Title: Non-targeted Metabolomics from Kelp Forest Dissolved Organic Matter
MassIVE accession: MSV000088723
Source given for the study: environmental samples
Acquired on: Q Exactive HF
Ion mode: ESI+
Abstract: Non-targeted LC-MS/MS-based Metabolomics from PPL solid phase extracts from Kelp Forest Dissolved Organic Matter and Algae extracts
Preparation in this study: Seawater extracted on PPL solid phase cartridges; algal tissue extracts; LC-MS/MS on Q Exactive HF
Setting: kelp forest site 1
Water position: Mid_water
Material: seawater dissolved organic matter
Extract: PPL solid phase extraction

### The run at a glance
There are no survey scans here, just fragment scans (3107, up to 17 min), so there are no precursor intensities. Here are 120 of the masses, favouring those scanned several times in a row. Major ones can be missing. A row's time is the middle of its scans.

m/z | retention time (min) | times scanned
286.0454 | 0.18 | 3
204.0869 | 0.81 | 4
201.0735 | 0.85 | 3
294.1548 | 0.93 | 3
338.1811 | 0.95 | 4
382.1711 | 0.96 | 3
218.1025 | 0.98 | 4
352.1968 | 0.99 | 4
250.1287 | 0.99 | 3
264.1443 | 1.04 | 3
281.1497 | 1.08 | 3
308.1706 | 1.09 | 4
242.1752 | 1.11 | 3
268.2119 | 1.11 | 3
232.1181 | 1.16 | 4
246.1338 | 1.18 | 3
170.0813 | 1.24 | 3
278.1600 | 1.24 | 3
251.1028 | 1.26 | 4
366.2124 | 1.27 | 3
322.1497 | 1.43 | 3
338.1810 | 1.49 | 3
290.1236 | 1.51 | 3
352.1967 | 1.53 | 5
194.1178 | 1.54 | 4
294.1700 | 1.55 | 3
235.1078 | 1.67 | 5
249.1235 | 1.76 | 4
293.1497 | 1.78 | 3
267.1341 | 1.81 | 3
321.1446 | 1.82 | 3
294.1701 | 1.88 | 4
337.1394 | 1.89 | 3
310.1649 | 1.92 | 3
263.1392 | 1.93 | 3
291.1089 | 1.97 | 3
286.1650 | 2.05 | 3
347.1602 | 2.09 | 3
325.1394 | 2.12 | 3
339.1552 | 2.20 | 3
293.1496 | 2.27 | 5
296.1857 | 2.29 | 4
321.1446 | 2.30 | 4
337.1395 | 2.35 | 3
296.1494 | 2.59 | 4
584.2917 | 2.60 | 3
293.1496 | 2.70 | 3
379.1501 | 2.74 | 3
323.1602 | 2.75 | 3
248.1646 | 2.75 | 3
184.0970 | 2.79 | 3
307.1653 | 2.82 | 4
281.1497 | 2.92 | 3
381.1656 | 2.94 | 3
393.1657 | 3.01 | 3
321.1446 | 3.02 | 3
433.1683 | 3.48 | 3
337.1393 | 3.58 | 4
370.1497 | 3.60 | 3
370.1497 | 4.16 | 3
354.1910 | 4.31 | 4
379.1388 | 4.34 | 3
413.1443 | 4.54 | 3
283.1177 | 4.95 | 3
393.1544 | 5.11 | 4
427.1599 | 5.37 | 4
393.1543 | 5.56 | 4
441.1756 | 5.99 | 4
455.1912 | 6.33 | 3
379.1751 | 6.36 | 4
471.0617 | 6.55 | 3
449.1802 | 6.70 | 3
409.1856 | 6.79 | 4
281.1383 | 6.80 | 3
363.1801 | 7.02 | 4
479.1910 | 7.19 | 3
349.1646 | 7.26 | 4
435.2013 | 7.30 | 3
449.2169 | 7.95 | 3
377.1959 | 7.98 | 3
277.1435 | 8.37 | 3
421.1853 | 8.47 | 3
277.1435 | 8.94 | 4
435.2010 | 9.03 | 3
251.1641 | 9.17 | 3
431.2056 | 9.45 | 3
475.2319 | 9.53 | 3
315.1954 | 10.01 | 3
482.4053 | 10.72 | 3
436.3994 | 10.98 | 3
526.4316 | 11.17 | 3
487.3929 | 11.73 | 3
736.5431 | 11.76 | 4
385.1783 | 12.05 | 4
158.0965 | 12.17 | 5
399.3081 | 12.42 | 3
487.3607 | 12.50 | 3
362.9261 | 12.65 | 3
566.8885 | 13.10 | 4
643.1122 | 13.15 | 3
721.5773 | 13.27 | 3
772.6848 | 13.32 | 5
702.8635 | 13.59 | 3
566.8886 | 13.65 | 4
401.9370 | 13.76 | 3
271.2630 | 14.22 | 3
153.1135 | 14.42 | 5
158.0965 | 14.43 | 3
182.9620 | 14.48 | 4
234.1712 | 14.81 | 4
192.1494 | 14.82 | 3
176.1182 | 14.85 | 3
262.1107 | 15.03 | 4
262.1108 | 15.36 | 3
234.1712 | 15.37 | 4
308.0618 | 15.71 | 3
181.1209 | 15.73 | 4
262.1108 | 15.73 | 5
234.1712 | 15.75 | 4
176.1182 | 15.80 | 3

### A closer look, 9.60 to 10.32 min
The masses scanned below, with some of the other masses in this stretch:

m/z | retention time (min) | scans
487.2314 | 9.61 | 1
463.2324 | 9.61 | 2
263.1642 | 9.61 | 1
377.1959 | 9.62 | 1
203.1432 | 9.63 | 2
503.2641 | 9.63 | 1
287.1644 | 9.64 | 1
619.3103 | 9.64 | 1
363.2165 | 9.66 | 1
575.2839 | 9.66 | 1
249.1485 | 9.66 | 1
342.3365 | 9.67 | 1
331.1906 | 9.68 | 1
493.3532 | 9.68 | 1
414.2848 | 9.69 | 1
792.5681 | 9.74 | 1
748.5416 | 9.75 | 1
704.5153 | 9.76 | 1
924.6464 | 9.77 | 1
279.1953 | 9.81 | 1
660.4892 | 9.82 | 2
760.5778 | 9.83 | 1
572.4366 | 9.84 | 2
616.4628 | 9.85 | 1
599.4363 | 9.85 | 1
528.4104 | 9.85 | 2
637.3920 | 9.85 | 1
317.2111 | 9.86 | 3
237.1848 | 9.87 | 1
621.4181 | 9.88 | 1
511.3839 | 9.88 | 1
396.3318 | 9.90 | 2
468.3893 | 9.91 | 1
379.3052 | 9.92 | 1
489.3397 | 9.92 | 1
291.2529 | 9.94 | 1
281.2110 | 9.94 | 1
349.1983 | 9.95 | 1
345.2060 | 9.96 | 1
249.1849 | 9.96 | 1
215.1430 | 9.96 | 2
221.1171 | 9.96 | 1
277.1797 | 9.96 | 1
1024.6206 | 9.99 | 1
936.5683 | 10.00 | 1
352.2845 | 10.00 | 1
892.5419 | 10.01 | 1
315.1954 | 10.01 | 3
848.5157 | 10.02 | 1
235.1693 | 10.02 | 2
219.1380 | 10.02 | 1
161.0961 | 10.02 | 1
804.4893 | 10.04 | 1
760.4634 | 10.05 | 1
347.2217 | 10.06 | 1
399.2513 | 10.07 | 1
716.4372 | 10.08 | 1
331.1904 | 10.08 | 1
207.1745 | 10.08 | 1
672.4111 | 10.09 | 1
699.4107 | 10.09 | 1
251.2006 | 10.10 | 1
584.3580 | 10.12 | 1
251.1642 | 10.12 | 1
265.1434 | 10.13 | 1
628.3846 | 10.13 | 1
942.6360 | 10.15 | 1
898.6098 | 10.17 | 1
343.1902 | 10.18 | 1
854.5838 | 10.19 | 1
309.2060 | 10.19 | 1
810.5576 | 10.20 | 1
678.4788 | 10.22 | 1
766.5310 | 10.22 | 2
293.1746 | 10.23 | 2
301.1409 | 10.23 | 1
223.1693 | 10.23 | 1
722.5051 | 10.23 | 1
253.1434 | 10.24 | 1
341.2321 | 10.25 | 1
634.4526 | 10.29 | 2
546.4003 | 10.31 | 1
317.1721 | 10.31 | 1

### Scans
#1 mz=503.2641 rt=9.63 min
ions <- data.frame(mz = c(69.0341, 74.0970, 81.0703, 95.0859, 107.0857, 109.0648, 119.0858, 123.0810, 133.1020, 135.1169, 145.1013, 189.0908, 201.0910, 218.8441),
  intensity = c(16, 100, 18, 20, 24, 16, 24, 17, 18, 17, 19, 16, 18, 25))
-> Peaks explained: 145.1013 C11H13+, 119.0858 C9H11+, 107.0857 C8H11+, 95.0859 C7H11+. Tentative composition C28H39O8+. Estimated probability 0.64.

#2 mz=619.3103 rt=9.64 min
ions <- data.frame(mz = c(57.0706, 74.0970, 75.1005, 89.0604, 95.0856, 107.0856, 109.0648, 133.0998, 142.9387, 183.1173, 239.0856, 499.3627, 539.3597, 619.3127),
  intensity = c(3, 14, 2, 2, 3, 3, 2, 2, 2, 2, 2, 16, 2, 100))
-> By mass alone: 109.0648 C7H9O+, 107.0856 C8H11+, 95.0856 C7H11+, 74.0970 C4H12N+. No confident formula. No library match.

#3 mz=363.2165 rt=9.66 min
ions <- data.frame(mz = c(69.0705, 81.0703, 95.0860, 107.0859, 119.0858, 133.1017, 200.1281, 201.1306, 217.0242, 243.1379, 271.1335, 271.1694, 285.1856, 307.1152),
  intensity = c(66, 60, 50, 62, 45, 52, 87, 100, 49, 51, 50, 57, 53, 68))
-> Assigned ions: 107.0859 C8H11+, 69.0705 C5H9+. Tentative composition C21H31O5+. Estimated probability 0.81.

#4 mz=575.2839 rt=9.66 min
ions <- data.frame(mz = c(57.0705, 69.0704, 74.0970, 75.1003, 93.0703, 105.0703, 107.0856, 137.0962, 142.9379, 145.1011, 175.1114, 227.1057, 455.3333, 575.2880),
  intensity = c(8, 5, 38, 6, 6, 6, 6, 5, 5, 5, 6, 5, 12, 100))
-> By mass alone: 107.0856 C8H11+, 105.0703 C8H9+, 93.0703 C7H9+, 74.0970 C4H12N+, 69.0704 C5H9+. No confident formula. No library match.

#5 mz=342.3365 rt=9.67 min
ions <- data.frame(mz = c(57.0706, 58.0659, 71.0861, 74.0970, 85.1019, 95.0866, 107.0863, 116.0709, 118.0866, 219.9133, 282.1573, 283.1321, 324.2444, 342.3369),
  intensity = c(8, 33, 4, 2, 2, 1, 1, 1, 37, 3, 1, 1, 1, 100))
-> Peaks explained: 118.0866 C5H12NO2+, 58.0659 C3H8N+, 57.0706 C4H9+. Ion C21H44NO2+, likely [M]+ of C21H44NO2; structure open. Estimated probability 0.73.

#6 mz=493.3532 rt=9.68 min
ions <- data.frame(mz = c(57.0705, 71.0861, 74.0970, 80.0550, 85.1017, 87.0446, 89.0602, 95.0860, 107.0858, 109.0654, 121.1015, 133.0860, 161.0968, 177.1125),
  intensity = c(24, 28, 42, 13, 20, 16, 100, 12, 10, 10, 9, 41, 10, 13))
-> By mass alone: 133.0860 C6H13O3+, 89.0602 C4H9O2+, 85.1017 C6H13+, 74.0970 C4H12N+, 71.0861 C5H11+. No confident formula. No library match.

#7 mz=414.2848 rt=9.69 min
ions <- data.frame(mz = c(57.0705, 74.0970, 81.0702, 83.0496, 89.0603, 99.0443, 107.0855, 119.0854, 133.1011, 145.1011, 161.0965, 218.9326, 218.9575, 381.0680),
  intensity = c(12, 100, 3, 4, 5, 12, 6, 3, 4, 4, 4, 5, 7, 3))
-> Assigned product ions: 107.0855 C8H11+, 99.0443 C5H7O2+, 74.0970 C4H12N+, 57.0705 C4H9+. Tentative composition C22H40NO6+. Estimated probability 0.69.

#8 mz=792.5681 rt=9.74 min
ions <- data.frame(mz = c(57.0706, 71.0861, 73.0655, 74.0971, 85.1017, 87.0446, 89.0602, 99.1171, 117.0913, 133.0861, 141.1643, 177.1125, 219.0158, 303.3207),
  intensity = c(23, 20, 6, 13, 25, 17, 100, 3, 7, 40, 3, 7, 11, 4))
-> Peaks explained: 133.0861 C6H13O3+, 89.0602 C4H9O2+, 85.1017 C6H13+, 57.0706 C4H9+. [M+NH4]+ of C38H78O15; a weak lead is CCCCCCCCCCOCCOCCOCCOCCOCCOCCOCCOCCOCCOCCOCCOCCOCCOCCO or something close to it. Estimated probability 0.70. Class: Organooxygen compounds.

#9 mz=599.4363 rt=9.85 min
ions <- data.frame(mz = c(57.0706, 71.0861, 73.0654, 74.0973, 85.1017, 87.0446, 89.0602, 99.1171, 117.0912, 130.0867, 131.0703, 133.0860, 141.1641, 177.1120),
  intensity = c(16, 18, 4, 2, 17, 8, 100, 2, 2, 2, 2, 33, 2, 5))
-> Assigned ions: 133.0860 C6H13O3+, 89.0602 C4H9O2+, 87.0446 C4H7O2+, 85.1017 C6H13+, 71.0861 C5H11+, 57.0706 C4H9+. [M+H]+ of C30H62O11; a weak lead is CCCCCCCCCCOCCOCCOCCOCCOCCOCCOCCOCCOCCOCCO or something close to it. Estimated probability 0.61. Class: Organooxygen compounds.

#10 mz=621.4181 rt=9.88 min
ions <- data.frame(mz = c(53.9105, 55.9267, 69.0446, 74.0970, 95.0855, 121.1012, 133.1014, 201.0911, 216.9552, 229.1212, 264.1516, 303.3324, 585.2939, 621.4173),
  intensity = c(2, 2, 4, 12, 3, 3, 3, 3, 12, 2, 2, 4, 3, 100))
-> Appears at about the same time as scan 9, and together they fit one molecule, C30H62O11, as [M+H]+ there and [M+Na]+ here. That would make the ion C30H62NaO11+.

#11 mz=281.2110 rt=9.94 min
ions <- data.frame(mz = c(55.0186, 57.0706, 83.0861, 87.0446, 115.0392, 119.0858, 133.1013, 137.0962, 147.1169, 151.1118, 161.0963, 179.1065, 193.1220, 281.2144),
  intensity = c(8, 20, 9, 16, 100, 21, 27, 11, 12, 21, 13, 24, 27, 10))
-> Fragments: 193.1220 C12H17O2+, 179.1065 C11H15O2+, 133.1013 C10H13+, 115.0392 C5H7O3+. Ion formula C17H29O3+; adduct and structure open. Estimated probability 0.96.

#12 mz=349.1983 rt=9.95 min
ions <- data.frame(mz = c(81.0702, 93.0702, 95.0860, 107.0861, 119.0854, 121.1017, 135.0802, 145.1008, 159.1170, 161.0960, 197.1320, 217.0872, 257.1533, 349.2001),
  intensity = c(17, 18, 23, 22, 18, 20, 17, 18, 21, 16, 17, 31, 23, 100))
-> Tentative composition C18H30NaO5+. Another ion of the same compound would help confirm this. Estimated probability 0.71.

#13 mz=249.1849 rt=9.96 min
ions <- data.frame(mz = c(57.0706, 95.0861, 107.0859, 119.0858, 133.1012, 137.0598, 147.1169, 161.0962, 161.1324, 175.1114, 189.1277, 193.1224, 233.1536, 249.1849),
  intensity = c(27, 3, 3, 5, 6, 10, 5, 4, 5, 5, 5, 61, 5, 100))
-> Fragments: 193.1224 C12H17O2+, 189.1277 C13H17O+, 161.1324 C12H17+, 137.0598 C8H9O2+, 133.1012 C10H13+, 57.0706 C4H9+. Ion C16H25O2+, likely [M+H]+ of C16H24O2; structure open. Estimated probability 0.92.
Structure candidates for C16H24O2 [M+H]+, most likely first: 0.20 3',5'-Bis(tert-butyl)-4'-hydroxyacetophenone, CC(=O)c1cc(C(C)(C)C)c(O)c(C(C)(C)C)c1; 0.80 not listed

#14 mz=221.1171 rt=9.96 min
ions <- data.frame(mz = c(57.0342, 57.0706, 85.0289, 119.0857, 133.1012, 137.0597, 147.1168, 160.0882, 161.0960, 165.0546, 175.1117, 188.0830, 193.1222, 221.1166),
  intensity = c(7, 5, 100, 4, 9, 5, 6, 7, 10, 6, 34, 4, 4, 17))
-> Peaks explained: 175.1117 C12H15O+, 161.0960 C11H13O+, 85.0289 C4H5O2+. Ion formula C13H17O3+; adduct and structure open. Estimated probability 1.00.

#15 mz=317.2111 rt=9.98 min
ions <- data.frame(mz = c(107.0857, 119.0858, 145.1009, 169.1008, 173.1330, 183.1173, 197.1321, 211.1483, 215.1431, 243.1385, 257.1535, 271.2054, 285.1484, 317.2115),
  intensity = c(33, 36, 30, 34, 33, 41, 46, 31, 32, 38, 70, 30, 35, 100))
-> Fragment formulas: 257.1535 C17H21O2+, 197.1321 C15H17+. Ion formula C20H29O3+; adduct and structure open. Estimated probability 1.00.

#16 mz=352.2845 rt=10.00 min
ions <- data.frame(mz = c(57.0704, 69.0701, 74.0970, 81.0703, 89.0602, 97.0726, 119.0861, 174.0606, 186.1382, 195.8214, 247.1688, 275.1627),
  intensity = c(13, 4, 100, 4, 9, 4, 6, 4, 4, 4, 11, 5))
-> Assigned product ions: 119.0861 C9H11+, 81.0703 C6H9+, 69.0701 C5H9+, 57.0704 C4H9+. Ion formula C21H38NO3+; adduct and structure open. Estimated probability 0.99.

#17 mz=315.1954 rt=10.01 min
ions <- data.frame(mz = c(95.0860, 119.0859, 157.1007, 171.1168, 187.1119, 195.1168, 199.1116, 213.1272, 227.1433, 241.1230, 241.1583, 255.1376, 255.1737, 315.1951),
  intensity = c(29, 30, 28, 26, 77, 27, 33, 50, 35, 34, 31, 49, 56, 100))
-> Fragments: 255.1376 C17H19O2+, 213.1272 C15H17O+, 187.1119 C13H15O+. Ion formula C20H27O3+; adduct and structure open. Estimated probability 0.99.

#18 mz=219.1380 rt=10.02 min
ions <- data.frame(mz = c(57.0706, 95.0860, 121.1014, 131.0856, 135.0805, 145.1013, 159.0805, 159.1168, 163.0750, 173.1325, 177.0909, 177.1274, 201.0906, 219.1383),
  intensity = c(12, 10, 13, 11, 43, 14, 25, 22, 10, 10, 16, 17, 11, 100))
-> Assigned ions: 159.1168 C12H15+, 159.0805 C11H11O+, 135.0805 C9H11O+. Ion formula C14H19O2+; adduct and structure open. Estimated probability 0.99.

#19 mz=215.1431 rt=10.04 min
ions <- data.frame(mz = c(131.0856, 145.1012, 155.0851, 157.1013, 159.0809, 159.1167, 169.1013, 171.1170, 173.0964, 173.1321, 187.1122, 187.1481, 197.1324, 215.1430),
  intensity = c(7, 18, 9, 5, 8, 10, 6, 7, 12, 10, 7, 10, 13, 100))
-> Fragments: 197.1324 C15H17+, 187.1481 C14H19+, 173.0964 C12H13O+, 145.1012 C11H13+. Ion formula C15H19O+; adduct and structure open. Estimated probability 1.00.

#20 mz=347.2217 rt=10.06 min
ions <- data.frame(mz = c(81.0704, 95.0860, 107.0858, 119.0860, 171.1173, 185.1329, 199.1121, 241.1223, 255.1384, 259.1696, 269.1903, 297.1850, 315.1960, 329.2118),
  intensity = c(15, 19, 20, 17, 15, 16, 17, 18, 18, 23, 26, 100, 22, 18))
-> Fragments: 315.1960 C20H27O3+, 297.1850 C20H25O2+, 269.1903 C19H25O+, 259.1696 C17H23O2+, 107.0858 C8H11+, 95.0860 C7H11+. Ion formula C21H31O4+; adduct and structure open. Estimated probability 1.00.

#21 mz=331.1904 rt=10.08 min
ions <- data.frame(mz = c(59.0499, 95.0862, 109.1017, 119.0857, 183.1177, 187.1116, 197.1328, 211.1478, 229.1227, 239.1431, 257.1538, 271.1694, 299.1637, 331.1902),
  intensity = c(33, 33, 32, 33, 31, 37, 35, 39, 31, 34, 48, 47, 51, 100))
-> Assigned ions: 299.1637 C19H23O3+, 257.1538 C17H21O2+. Ion formula C20H27O4+; adduct and structure open. Estimated probability 1.00.

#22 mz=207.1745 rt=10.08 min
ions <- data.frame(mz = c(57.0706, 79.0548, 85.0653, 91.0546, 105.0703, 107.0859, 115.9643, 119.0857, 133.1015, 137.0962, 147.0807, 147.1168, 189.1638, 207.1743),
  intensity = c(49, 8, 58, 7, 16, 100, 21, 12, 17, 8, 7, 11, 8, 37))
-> Fragment formulas: 133.1015 C10H13+, 119.0857 C9H11+, 107.0859 C8H11+, 105.0703 C8H9+, 85.0653 C5H9O+, 57.0706 C4H9+. Ion formula C14H23O+; adduct and structure open. Estimated probability 1.00.

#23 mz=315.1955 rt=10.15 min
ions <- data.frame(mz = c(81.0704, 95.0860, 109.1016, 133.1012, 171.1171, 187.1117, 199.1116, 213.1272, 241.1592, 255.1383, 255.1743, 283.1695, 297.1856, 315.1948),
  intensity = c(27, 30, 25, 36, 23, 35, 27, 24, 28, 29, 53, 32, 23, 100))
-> Assigned ions: 255.1383 C17H19O2+, 241.1592 C17H21O+, 187.1117 C13H15O+, 133.1012 C10H13+, 95.0860 C7H11+, 81.0704 C6H9+. Level 3: related to the [M+H-2H2O]+ ion of 7-hydroxy-10-(hydroxymethyl)-4,8,11,15-tetramethylbicyclo[11.2.0]pentadeca-4,8,14-trien-6-one, CC1=CC(=O)C(O)C(C)=CC(CO)C(C)CC2C=C(C)C2CC1, with +O2 (+31.9898 Da). That gives C20H27O3+. The scaffold is a hypothesis.

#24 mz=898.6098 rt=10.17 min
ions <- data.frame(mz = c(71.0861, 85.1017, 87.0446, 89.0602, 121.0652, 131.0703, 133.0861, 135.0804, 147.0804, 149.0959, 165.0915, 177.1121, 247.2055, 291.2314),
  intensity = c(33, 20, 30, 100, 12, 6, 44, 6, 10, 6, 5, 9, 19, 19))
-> Fragments: 133.0861 C6H13O3+, 89.0602 C4H9O2+, 87.0446 C4H7O2+, 71.0861 C5H11+. [M+NH4]+ of C45H84O16; a weak lead is CCCCCCCCCc1ccc(OCCOCCOCCOCCOCCOCCOCCOCCOCCOCCOCCOCCOCCOCCOCCO)cc1 or something close to it. Estimated probability 0.52.
Structure candidates for C45H84O16 [M+NH4]+, most likely first: 0.39 CCCCCCCCCc1ccc(OCCOCCOCCOCCOCCOCCOCCOCCOCCOCCOCCOCCOCCOCCOCCO)cc1; 0.04 CCC(C)CCC(CC)c1ccc(OCCOCCOCCOCCOCCOCCOCCOCCOCCOCCOCCOCCOCCOCCOCCO)cc1; 0.57 not listed

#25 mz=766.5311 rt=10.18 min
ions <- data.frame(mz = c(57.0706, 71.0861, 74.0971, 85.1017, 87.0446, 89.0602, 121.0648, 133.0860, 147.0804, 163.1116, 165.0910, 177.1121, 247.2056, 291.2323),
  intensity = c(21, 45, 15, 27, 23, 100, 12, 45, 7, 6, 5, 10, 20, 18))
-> Assigned product ions: 133.0860 C6H13O3+, 89.0602 C4H9O2+, 71.0861 C5H11+. [M+NH4]+ of C39H72O13; a weak lead is CCCCCCCCCc1ccc(OCCOCCOCCOCCOCCOCCOCCOCCOCCOCCOCCOCCO)cc1 or something close to it. Estimated probability 0.53.
Structure candidates for C39H72O13 [M+NH4]+, most likely first: 0.34 CCCCCCCCCc1ccc(OCCOCCOCCOCCOCCOCCOCCOCCOCCOCCOCCOCCO)cc1; 0.10 CCCCCCC(C)(C)c1ccc(OCCOCCOCCOCCOCCOCCOCCOCCOCCOCCOCCOCCO)cc1; 0.06 CCC(C)CCC(CC)c1ccc(OCCOCCOCCOCCOCCOCCOCCOCCOCCOCCOCCOCCO)cc1; 0.03 CCCCC(CCCC)c1ccc(OCCOCCOCCOCCOCCOCCOCCOCCOCCOCCOCCOCCO)cc1; 0.47 not listed

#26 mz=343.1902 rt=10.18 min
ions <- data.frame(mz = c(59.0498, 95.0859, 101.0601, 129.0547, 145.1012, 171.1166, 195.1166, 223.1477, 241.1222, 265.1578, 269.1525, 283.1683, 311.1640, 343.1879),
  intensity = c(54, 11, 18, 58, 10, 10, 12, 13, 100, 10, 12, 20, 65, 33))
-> Precursor loses CH4O to 311.1640, C2H4O2 to 283.1683. Assigned ions: 311.1640 C20H23O3+, 241.1222 C16H17O2+, 223.1477 C17H19+, 129.0547 C6H9O3+, 101.0601 C5H9O2+, 59.0498 C3H7O+. Ion C21H27O4+, likely [M+H]+ of C21H26O4; structure open. Estimated probability 0.88.

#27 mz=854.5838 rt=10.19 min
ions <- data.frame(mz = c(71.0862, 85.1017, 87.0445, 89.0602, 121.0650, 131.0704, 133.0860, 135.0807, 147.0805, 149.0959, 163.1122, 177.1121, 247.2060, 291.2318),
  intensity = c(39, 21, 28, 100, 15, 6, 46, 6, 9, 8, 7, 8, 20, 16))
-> Assigned product ions: 133.0860 C6H13O3+, 89.0602 C4H9O2+. [M+NH4]+ of C43H80O15; a weak lead is CCCCCCCCCc1ccc(OCCOCCOCCOCCOCCOCCOCCOCCOCCOCCOCCOCCOCCOCCO)cc1 or something close to it. Estimated probability 0.52. Class: Phenol ethers.
Structure candidates for C43H80O15 [M+NH4]+, most likely first: 0.33 CCCCCCCCCc1ccc(OCCOCCOCCOCCOCCOCCOCCOCCOCCOCCOCCOCCOCCOCCO)cc1; 0.06 CCC(C)CCC(CC)c1ccc(OCCOCCOCCOCCOCCOCCOCCOCCOCCOCCOCCOCCOCCOCCO)cc1; 0.04 CCCCCCC(C)(C)c1ccc(OCCOCCOCCOCCOCCOCCOCCOCCOCCOCCOCCOCCOCCOCCO)cc1; 0.57 not listed

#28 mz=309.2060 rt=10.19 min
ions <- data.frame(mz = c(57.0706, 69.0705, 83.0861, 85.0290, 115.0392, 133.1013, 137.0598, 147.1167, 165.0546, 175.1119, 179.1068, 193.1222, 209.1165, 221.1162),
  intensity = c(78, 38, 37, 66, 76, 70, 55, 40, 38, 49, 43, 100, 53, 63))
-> Fragments: 193.1222 C12H17O2+, 137.0598 C8H9O2+, 133.1013 C10H13+, 115.0392 C5H7O3+, 85.0290 C4H5O2+, 57.0706 C4H9+. Ion formula C18H29O4+; adduct and structure open. Estimated probability 0.99.

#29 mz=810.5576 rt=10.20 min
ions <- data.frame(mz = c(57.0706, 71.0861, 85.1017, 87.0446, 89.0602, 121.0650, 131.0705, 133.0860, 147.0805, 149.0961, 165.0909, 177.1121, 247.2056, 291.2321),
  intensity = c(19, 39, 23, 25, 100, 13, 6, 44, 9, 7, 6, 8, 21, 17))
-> Peaks explained: 133.0860 C6H13O3+, 89.0602 C4H9O2+, 71.0861 C5H11+. [M+NH4]+ of C41H76O14; a weak lead is CCCCCCCCCc1ccc(OCCOCCOCCOCCOCCOCCOCCOCCOCCOCCOCCOCCOCCO)cc1 or something close to it. Estimated probability 0.52.
Structure candidates for C41H76O14 [M+NH4]+, most likely first: 0.23 CCCCCCCCCc1ccc(OCCOCCOCCOCCOCCOCCOCCOCCOCCOCCOCCOCCOCCO)cc1; 0.05 CCCCCCC(C)(C)c1ccc(OCCOCCOCCOCCOCCOCCOCCOCCOCCOCCOCCOCCOCCO)cc1; 0.05 CCC(C)CCC(CC)c1ccc(OCCOCCOCCOCCOCCOCCOCCOCCOCCOCCOCCOCCOCCO)cc1; 0.03 CCCCCC(C)(CC)c1ccc(OCCOCCOCCOCCOCCOCCOCCOCCOCCOCCOCCOCCOCCO)cc1; 0.64 not listed

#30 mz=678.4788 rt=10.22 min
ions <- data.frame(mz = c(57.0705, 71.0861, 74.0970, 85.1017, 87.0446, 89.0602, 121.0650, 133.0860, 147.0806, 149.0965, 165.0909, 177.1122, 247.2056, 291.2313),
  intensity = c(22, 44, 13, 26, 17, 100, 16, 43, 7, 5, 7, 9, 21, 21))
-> Fragment formulas: 89.0602 C4H9O2+, 71.0861 C5H11+. Ion C35H68NO11+, likely [M+NH4]+ of C35H64O11; structure open. Estimated probability 0.98. Class: Phenol ethers.
Structure candidates for C35H64O11 [M+NH4]+, most likely first: 0.29 CCCCCCCCCc1ccc(OCCOCCOCCOCCOCCOCCOCCOCCOCCOCCO)cc1; 0.14 CCCCCCC(C)(C)c1ccc(OCCOCCOCCOCCOCCOCCOCCOCCOCCOCCO)cc1; 0.06 CC(C)C(C)CC(C)(C)c1ccc(OCCOCCOCCOCCOCCOCCOCCOCCOCCOCCO)cc1; 0.03 CC(C)CCCCCCc1ccc(OCCOCCOCCOCCOCCOCCOCCOCCOCCOCCO)cc1; 0.48 not listed

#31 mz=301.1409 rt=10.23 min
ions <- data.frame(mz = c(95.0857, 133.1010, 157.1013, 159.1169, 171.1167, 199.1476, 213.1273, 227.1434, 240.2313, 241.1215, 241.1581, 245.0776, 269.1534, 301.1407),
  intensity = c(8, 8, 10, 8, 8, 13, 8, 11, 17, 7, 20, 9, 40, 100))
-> Precursor loses C4H8 to 245.0776. Ion C16H22NaO4+, likely [M+Na]+ of C16H22O4; structure open. Estimated probability 0.93.

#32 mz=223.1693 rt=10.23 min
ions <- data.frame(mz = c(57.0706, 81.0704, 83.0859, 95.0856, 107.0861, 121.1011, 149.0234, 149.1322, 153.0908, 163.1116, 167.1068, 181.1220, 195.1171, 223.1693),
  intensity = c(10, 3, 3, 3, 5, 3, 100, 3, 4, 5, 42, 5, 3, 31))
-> Precursor loses C4H8 to 167.1068. Fragments: 181.1220 C11H17O2+, 167.1068 C10H15O2+, 163.1116 C11H15O+, 107.0861 C8H11+, 57.0706 C4H9+. Ion C14H23O2+, likely [M+H]+ of C14H22O2; structure open. Much of the strong signal is not assigned to this ion.

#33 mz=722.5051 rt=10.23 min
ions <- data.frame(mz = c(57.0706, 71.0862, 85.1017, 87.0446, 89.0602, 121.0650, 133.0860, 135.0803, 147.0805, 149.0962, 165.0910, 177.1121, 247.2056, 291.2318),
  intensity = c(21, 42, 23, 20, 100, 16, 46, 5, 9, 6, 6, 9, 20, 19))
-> Fragments: 133.0860 C6H13O3+, 89.0602 C4H9O2+, 71.0862 C5H11+. [M+NH4]+ of C37H68O12; a weak lead is CCCCCCCCCc1ccc(OCCOCCOCCOCCOCCOCCOCCOCCOCCOCCOCCO)cc1 or something close to it. Estimated probability 0.53.
Structure candidates for C37H68O12 [M+NH4]+, most likely first: 0.37 CCCCCCCCCc1ccc(OCCOCCOCCOCCOCCOCCOCCOCCOCCOCCOCCO)cc1; 0.11 CCCCCCC(C)(C)c1ccc(OCCOCCOCCOCCOCCOCCOCCOCCOCCOCCOCCO)cc1; 0.06 CCC(C)CCC(CC)c1ccc(OCCOCCOCCOCCOCCOCCOCCOCCOCCOCCOCCO)cc1; 0.46 not listed

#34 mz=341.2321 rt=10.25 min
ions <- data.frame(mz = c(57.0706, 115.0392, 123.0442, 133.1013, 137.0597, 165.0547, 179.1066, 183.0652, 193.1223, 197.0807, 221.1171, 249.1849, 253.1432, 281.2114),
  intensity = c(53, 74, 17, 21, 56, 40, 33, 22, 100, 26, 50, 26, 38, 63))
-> Ion C19H33O5+, likely [M+H]+ of C19H32O5; structure open. Estimated probability 0.90.

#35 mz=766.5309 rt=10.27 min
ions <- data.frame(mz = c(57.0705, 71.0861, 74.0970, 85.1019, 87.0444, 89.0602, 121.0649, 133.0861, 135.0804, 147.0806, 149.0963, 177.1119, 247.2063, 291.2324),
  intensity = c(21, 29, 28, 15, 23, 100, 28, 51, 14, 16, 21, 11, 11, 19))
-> Assigned ions: 133.0861 C6H13O3+, 89.0602 C4H9O2+. Ion formula C39H76NO13+; adduct and structure open. Estimated probability 0.93.

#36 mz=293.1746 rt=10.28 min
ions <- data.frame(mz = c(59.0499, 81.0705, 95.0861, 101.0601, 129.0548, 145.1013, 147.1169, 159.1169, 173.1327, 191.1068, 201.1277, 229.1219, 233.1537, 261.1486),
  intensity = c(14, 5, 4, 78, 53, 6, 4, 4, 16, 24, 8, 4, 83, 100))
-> Peaks explained: 261.1486 C16H21O3+, 233.1537 C15H21O2+. Ion C17H25O4+, likely [M+H]+ of C17H24O4; structure open. Estimated probability 0.98.
Structure candidates for C17H24O4 [M+H]+, most likely first: 0.11 COC(=O)CCCC(=O)c1cc(C(C)C)c(OC)cc1C; 0.06 methyl 5-(4-ethoxy-2,3,6-trimethylphenyl)-5-oxopentanoate, CCOc1cc(C)c(C(=O)CCCC(=O)OC)c(C)c1C; 0.83 not listed

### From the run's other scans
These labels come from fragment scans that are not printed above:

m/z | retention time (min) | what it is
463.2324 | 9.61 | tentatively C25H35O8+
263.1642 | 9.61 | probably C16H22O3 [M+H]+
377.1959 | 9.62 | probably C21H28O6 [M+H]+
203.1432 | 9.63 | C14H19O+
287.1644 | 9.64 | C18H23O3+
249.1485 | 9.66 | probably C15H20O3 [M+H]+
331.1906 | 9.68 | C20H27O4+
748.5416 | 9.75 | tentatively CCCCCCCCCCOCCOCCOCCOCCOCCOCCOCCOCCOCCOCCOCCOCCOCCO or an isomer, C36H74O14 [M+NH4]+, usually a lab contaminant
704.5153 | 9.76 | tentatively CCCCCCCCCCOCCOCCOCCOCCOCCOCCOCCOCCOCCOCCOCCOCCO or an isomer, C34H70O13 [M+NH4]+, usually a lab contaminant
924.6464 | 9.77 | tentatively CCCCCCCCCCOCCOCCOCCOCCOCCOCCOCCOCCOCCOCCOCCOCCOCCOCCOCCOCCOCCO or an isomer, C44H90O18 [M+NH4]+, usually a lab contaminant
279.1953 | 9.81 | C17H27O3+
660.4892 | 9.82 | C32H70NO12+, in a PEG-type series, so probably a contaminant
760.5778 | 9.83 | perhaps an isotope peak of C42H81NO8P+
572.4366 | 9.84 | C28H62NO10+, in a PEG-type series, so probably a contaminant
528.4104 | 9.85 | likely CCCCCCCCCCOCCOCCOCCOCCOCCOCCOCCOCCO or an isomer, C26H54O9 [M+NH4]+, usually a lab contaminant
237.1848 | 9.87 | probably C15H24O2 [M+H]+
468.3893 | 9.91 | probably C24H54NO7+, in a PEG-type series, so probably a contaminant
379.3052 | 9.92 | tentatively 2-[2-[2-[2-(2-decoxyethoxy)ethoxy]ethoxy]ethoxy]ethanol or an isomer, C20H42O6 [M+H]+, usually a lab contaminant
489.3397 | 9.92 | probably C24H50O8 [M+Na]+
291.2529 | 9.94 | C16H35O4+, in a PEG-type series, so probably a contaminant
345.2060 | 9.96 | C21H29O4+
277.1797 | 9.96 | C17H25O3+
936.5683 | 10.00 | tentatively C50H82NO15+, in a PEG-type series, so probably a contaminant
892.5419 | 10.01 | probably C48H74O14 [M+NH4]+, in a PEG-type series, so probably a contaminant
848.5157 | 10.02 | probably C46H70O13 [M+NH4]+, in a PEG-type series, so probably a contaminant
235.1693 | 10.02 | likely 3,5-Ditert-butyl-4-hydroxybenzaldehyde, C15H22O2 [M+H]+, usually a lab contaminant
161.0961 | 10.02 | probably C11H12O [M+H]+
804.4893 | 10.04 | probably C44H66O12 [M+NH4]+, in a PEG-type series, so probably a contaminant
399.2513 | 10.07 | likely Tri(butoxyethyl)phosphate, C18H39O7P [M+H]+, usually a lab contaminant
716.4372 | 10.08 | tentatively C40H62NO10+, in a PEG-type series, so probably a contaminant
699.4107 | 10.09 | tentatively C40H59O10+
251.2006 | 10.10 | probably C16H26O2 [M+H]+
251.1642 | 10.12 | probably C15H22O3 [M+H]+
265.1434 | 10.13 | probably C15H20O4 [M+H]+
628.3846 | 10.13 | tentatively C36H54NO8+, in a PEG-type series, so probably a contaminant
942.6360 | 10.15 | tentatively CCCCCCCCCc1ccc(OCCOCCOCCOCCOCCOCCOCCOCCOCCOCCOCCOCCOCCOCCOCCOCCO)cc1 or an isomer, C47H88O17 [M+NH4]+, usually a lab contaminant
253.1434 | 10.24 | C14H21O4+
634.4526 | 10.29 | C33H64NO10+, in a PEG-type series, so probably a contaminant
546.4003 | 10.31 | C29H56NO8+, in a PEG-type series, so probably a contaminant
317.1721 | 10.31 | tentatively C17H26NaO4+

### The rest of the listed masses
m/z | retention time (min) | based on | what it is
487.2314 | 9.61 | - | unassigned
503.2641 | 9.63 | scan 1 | tentatively C28H39O8+
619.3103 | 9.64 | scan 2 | unassigned
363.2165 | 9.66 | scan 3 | tentatively C21H31O5+
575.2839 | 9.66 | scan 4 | unassigned
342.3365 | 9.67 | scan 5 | probably C21H44NO2 [M]+
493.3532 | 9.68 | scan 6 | unassigned
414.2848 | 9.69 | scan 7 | tentatively C22H40NO6+
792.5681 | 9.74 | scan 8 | tentatively CCCCCCCCCCOCCOCCOCCOCCOCCOCCOCCOCCOCCOCCOCCOCCOCCOCCO or an isomer, C38H78O15 [M+NH4]+, usually a lab contaminant
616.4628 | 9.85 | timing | probably [M+NH4]+ of the molecule that gives 599.4363 (tentatively CCCCCCCCCCOCCOCCOCCOCCOCCOCCOCCOCCOCCOCCO or an isomer), usually a lab contaminant
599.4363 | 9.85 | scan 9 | tentatively CCCCCCCCCCOCCOCCOCCOCCOCCOCCOCCOCCOCCOCCO or an isomer, C30H62O11 [M+H]+, usually a lab contaminant
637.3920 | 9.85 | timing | probably [M+K]+ of the molecule that gives 599.4363 (tentatively CCCCCCCCCCOCCOCCOCCOCCOCCOCCOCCOCCOCCOCCO or an isomer), usually a lab contaminant
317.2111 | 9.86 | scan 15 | C20H29O3+
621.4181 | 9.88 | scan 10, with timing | probably [M+Na]+ of the molecule that gives 599.4363 (tentatively CCCCCCCCCCOCCOCCOCCOCCOCCOCCOCCOCCOCCOCCO or an isomer), usually a lab contaminant
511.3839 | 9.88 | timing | probably [M+H]+ of the molecule that gives 528.4104 (likely CCCCCCCCCCOCCOCCOCCOCCOCCOCCOCCOCCO or an isomer), usually a lab contaminant
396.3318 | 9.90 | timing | probably [M+NH4]+ of the molecule that gives 379.3052 (C20H42O6), usually a lab contaminant
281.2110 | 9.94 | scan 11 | C17H29O3+
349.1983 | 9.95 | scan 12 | tentatively C18H30NaO5+
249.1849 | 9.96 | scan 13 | probably C16H24O2 [M+H]+
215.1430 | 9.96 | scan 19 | C15H19O+
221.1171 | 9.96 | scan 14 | C13H17O3+
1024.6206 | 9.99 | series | likely a PEG-type polymer or detergent, one of a series 44.026 Da apart in neutral mass
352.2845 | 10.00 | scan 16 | C21H38NO3+
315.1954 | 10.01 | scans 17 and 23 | C20H27O3+
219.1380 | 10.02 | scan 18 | C14H19O2+
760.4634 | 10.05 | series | likely a PEG-type polymer or detergent, one of a series 44.026 Da apart in neutral mass
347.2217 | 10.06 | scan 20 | C21H31O4+
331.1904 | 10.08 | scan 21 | C20H27O4+
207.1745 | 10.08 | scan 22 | C14H23O+
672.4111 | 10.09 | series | likely a PEG-type polymer or detergent, one of a series 44.026 Da apart in neutral mass
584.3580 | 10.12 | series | likely a PEG-type polymer or detergent, one of a series 44.026 Da apart in neutral mass
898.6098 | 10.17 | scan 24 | tentatively CCCCCCCCCc1ccc(OCCOCCOCCOCCOCCOCCOCCOCCOCCOCCOCCOCCOCCOCCOCCO)cc1 or an isomer, C45H84O16 [M+NH4]+, usually a lab contaminant
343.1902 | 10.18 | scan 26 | probably C21H26O4 [M+H]+
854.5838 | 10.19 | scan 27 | tentatively CCCCCCCCCc1ccc(OCCOCCOCCOCCOCCOCCOCCOCCOCCOCCOCCOCCOCCOCCO)cc1 or an isomer, C43H80O15 [M+NH4]+, usually a lab contaminant
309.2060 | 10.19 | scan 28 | C18H29O4+
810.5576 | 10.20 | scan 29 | tentatively CCCCCCCCCc1ccc(OCCOCCOCCOCCOCCOCCOCCOCCOCCOCCOCCOCCOCCO)cc1 or an isomer, C41H76O14 [M+NH4]+, usually a lab contaminant
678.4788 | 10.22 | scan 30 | probably C35H64O11 [M+NH4]+
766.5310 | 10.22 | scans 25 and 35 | tentatively CCCCCCCCCc1ccc(OCCOCCOCCOCCOCCOCCOCCOCCOCCOCCOCCOCCO)cc1 or an isomer, C39H72O13 [M+NH4]+, usually a lab contaminant
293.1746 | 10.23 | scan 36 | probably C17H24O4 [M+H]+
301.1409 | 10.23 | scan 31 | probably C16H22O4 [M+Na]+
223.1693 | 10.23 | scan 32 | probably C14H22O2 [M+H]+ (the spectrum may be mixed)
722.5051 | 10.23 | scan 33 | tentatively CCCCCCCCCc1ccc(OCCOCCOCCOCCOCCOCCOCCOCCOCCOCCOCCO)cc1 or an isomer, C37H68O12 [M+NH4]+, usually a lab contaminant
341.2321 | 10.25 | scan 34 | probably C19H32O5 [M+H]+

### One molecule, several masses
- At 9.85 min, 4 masses probably come from one molecule, tentatively CCCCCCCCCCOCCOCCOCCOCCOCCOCCOCCOCCOCCOCCO or an isomer (C30H62O11), usually a lab contaminant: 599.4363 [M+H]+, 621.4181 [M+Na]+, 616.4628 [M+NH4]+ and 637.3920 [M+K]+.
- At 9.85 min, 2 masses probably come from one molecule, likely CCCCCCCCCCOCCOCCOCCOCCOCCOCCOCCOCCO or an isomer (C26H54O9), usually a lab contaminant: 528.4104 [M+NH4]+ and 511.3839 [M+H]+.
- At 9.92 min, 2 masses probably come from one molecule, tentatively 2-[2-[2-[2-(2-decoxyethoxy)ethoxy]ethoxy]ethoxy]ethanol or an isomer (C20H42O6), usually a lab contaminant: 379.3052 [M+H]+ and 396.3318 [M+NH4]+.